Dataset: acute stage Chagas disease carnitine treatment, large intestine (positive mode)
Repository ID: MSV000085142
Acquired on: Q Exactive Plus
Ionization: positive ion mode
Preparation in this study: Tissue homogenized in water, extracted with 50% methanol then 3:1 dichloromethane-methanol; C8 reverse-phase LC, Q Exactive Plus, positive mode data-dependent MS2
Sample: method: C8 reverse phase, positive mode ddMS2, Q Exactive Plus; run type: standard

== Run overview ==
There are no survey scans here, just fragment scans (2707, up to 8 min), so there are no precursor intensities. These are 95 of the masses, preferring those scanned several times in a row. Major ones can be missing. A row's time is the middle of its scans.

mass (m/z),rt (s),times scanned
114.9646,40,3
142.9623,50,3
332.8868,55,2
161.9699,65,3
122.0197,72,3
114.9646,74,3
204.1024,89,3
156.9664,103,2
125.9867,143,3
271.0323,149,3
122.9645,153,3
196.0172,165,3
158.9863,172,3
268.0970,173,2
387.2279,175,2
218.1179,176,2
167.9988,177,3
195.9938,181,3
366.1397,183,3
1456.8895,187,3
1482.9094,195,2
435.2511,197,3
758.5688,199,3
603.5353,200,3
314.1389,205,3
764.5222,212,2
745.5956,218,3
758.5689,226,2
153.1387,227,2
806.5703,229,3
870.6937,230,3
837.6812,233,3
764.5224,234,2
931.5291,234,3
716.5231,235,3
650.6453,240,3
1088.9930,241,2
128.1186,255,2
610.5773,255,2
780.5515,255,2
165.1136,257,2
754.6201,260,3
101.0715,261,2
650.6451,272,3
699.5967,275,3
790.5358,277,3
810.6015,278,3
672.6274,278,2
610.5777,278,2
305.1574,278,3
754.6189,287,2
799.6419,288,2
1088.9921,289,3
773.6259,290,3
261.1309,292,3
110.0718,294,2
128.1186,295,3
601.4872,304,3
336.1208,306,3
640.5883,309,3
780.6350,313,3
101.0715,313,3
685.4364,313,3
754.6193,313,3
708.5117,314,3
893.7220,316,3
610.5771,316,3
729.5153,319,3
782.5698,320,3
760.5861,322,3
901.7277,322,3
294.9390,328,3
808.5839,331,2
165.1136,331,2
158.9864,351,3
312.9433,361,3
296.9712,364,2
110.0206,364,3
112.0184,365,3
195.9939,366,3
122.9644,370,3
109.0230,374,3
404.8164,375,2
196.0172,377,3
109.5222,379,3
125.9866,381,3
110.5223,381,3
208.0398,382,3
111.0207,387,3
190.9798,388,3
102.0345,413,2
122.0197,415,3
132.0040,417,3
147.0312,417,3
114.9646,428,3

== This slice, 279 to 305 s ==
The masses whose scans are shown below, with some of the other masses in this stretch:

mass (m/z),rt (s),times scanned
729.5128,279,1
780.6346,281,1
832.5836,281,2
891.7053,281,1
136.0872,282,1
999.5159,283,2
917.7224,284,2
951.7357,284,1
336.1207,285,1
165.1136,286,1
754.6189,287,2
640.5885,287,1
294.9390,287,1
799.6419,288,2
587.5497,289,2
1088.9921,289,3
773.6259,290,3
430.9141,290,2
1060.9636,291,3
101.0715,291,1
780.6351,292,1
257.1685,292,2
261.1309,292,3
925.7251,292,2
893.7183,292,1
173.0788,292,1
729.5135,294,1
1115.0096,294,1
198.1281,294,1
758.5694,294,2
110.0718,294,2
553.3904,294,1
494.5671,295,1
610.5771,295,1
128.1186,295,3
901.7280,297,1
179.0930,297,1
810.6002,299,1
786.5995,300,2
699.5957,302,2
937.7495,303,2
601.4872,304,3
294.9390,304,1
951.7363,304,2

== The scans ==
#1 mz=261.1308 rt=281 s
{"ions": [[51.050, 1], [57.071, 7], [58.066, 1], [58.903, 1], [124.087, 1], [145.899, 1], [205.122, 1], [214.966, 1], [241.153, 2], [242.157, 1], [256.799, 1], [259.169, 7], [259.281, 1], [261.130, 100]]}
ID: Fragments with one fitting formula: 124.087 C6H10N3+, 58.066 C3H8N+.

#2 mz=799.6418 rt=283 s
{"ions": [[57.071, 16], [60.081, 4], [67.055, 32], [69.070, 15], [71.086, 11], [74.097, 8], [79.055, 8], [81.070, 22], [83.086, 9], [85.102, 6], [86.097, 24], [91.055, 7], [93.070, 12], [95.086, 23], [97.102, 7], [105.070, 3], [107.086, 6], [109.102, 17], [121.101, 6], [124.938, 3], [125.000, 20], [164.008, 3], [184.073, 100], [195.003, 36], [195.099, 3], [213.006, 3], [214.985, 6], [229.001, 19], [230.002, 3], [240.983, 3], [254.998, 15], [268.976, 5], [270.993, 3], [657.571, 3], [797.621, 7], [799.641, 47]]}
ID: Fragments with one fitting formula: 121.101 C9H13+, 109.102 C8H13+, 107.086 C8H11+, 97.102 C7H13+, 95.086 C7H11+, 93.070 C7H9+, 91.055 C7H7+, 86.097 C5H12N+, 85.102 C6H13+, 83.086 C6H11+, 81.070 C6H9+, 79.055 C6H7+, 74.097 C4H12N+, 71.086 C5H11+, 69.070 C5H9+, 67.055 C5H7+, 57.071 C4H9+.

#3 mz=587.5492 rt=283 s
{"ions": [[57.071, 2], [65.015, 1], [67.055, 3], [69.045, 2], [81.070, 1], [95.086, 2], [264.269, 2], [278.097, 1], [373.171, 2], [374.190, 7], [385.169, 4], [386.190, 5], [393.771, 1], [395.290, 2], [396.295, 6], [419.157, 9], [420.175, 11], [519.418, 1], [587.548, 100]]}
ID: Composition C36H72N2NaO2+; not identified further. Another ion of the same compound would help confirm this.

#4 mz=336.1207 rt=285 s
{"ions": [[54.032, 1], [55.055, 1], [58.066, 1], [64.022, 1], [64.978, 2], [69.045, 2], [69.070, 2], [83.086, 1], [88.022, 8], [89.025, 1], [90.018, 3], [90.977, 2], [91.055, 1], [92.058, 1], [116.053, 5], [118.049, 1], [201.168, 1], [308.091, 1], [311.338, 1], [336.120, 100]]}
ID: Fragments with one fitting formula: 91.055 C7H7+, 83.086 C6H11+, 69.070 C5H9+, 69.045 C3H5N2+. Commonly read as 91.055 (benzyl or tropylium), though other structures fit.

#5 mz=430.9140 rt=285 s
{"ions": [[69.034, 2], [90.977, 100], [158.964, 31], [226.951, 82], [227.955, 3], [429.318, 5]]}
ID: Likely salt cluster ion. Confidence 0.80.

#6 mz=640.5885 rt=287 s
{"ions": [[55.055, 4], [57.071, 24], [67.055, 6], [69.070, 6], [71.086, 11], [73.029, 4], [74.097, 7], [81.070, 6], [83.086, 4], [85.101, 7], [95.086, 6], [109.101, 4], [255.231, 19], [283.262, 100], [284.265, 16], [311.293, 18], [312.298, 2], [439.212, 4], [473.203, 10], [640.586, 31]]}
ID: Composition C39H78NO5+; not identified further.

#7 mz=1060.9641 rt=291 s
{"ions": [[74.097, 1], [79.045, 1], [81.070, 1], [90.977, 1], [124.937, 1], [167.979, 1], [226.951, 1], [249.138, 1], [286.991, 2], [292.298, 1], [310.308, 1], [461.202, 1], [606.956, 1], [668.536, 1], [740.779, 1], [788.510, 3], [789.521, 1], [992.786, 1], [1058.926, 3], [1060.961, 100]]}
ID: Fragments with one fitting formula: 81.070 C6H9+, 74.097 C4H12N+.

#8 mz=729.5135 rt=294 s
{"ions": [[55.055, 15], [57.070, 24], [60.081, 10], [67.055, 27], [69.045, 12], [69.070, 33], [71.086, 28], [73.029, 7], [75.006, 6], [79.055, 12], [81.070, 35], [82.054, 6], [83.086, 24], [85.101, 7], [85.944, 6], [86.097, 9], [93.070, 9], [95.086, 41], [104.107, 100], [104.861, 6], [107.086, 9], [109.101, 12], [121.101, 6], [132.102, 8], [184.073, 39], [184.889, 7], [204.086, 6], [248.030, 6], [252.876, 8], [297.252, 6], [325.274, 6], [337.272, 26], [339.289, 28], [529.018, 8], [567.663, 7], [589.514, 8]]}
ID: Fragments with one fitting formula: 132.102 C6H14NO2+, 121.101 C9H13+, 109.101 C8H13+, 107.086 C8H11+, 104.107 C5H14NO+, 95.086 C7H11+, 93.070 C7H9+, 86.097 C5H12N+, 85.101 C6H13+, 83.086 C6H11+, 81.070 C6H9+, 79.055 C6H7+, 73.029 C3H5O2+, 71.086 C5H11+, 69.070 C5H9+, 69.045 C3H5N2+, 67.055 C5H7+, 60.081 C3H10N+, 57.070 C4H9+, 55.055 C4H7+. Commonly read as 104.107 (choline), though other structures fit.

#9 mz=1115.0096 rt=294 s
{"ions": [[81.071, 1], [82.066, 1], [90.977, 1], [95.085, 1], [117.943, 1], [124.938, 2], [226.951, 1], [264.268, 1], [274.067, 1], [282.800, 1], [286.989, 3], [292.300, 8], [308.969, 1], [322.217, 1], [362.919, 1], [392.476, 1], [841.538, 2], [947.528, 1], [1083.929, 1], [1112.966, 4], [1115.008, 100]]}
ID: Fragments with one fitting formula: 95.085 C7H11+, 82.066 C5H8N+, 81.071 C6H9+.

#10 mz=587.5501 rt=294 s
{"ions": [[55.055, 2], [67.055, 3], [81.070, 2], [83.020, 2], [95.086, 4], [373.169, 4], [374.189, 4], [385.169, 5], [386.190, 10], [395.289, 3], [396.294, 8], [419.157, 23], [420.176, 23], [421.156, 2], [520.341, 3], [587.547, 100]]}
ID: Best ion formula, uncertain: C36H72N2NaO2+. Another ion of the same compound would help confirm this.

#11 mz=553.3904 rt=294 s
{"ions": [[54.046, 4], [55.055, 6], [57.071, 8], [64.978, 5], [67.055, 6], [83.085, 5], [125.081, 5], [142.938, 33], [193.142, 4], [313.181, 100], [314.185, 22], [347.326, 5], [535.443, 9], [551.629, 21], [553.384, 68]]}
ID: Fragments with one fitting formula: 83.085 C6H11+, 67.055 C5H7+, 57.071 C4H9+.

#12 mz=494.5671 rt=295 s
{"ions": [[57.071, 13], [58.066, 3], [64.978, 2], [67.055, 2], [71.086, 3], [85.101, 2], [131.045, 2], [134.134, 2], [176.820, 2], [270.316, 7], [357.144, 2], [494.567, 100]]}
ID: Composition C34H72N+; not identified further. Confidence 1.00. Class: Organonitrogen compounds.
Annotated peaks: 57.071 = C4H9+; 58.066 = C3H8N+; 71.086 = C5H11+; 85.101 = C6H13+; 270.316 = C18H40N+; 494.567 = C34H72N+ (precursor)
Chance of each structure for C34H72N [M]+: Dihexadecyldimethylammonium, CCCCCCCCCCCCCCCC[N+](C)(C)CCCCCCCCCCCCCCCC, p=0.17; other, p=0.83

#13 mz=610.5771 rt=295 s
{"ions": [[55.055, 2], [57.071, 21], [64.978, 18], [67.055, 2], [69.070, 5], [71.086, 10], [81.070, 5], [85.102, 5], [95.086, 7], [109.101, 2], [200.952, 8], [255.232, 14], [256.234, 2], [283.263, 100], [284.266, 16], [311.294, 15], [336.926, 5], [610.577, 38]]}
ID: Composition C38H76NO4+; not identified further.

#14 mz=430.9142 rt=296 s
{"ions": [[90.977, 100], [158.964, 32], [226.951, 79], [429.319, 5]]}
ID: Likely salt cluster ion. Confidence 0.80.

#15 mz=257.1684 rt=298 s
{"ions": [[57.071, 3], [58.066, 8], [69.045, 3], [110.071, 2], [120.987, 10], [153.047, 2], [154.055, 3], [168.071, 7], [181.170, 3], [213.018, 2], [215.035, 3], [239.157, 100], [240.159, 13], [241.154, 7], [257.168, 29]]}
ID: Precursor loses H2O to 239.157. Fragments with one fitting formula: 58.066 C3H8N+.

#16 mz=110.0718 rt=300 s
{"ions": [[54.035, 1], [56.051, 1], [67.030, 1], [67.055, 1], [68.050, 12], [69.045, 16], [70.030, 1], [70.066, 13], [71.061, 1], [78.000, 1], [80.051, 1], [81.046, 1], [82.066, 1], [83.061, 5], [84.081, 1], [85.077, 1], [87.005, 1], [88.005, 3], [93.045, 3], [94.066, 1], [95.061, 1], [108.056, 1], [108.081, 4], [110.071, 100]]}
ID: Composition C5H8N3+; not identified further. Confidence 1.00.
Annotated peaks: 67.030 = C3H3N2+ (C2H5N lost); 68.050 = C4H6N+ (CH2N2 lost); 69.045 = C3H5N2+ (C2H3N lost); 70.066 = C4H8N+ (CN2 lost); 71.061 = C3H7N2+ (C2HN lost); 81.046 = C4H5N2+ (CH3N lost); 83.061 = C4H7N2+ (HCN lost); 93.045 = C5H5N2+ (NH3 lost); 110.071 = C5H8N3+ (precursor)

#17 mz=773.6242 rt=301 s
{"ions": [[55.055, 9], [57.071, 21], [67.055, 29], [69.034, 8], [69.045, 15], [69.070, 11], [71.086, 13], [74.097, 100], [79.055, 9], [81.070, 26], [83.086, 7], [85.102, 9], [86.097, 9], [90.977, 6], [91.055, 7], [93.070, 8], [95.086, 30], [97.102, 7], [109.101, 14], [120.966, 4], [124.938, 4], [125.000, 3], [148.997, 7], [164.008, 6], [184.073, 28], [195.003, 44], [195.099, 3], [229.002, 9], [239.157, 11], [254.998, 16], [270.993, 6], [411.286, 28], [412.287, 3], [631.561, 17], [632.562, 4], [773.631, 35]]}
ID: Probably PC O-36:2, C44H86NO7P, as [M+H]+. The selected precursor is its M+1 isotope peak. Confidence 0.82.

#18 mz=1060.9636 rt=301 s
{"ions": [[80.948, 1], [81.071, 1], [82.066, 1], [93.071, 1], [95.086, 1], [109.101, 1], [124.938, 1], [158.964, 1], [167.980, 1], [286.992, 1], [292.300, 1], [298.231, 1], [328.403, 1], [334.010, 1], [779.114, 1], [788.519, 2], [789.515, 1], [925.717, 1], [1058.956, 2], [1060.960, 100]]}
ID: Fragments with one fitting formula: 109.101 C8H13+, 95.086 C7H11+, 82.066 C5H8N+, 81.071 C6H9+.

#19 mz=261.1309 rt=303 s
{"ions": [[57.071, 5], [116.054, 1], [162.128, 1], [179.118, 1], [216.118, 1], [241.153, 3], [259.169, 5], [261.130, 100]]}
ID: Fragments with one fitting formula: 57.071 C4H9+.

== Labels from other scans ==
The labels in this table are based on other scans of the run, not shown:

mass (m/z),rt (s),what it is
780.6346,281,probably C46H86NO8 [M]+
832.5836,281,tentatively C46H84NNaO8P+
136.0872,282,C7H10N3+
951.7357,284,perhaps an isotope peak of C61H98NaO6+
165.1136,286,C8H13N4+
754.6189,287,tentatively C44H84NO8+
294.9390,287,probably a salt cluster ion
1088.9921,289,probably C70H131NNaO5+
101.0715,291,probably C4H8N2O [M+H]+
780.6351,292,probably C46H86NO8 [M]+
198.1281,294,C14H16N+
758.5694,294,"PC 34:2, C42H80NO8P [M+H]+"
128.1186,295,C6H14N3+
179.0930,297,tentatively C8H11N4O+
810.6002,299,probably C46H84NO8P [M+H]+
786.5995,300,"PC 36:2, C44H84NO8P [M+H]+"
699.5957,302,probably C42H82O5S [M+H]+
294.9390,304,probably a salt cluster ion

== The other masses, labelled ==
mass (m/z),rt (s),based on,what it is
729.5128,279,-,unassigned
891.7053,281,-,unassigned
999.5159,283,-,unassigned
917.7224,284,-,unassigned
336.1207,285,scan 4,unassigned
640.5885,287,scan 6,probably C39H78NO5+
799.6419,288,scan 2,unassigned
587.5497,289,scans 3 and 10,probably C36H72N2NaO2+
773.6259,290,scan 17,perhaps an isotope peak of C44H87NO7P+
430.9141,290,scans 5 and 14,probably a salt cluster ion
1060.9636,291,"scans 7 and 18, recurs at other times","unassigned (perhaps background, or a peak's tail)"
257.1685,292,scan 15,unassigned
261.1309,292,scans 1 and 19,unassigned
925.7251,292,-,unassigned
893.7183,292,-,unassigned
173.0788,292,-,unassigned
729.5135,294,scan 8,unassigned
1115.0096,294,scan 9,unassigned
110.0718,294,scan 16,C5H8N3+
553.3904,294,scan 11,unassigned
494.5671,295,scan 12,C34H72N+
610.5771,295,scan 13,probably C38H76NO4+
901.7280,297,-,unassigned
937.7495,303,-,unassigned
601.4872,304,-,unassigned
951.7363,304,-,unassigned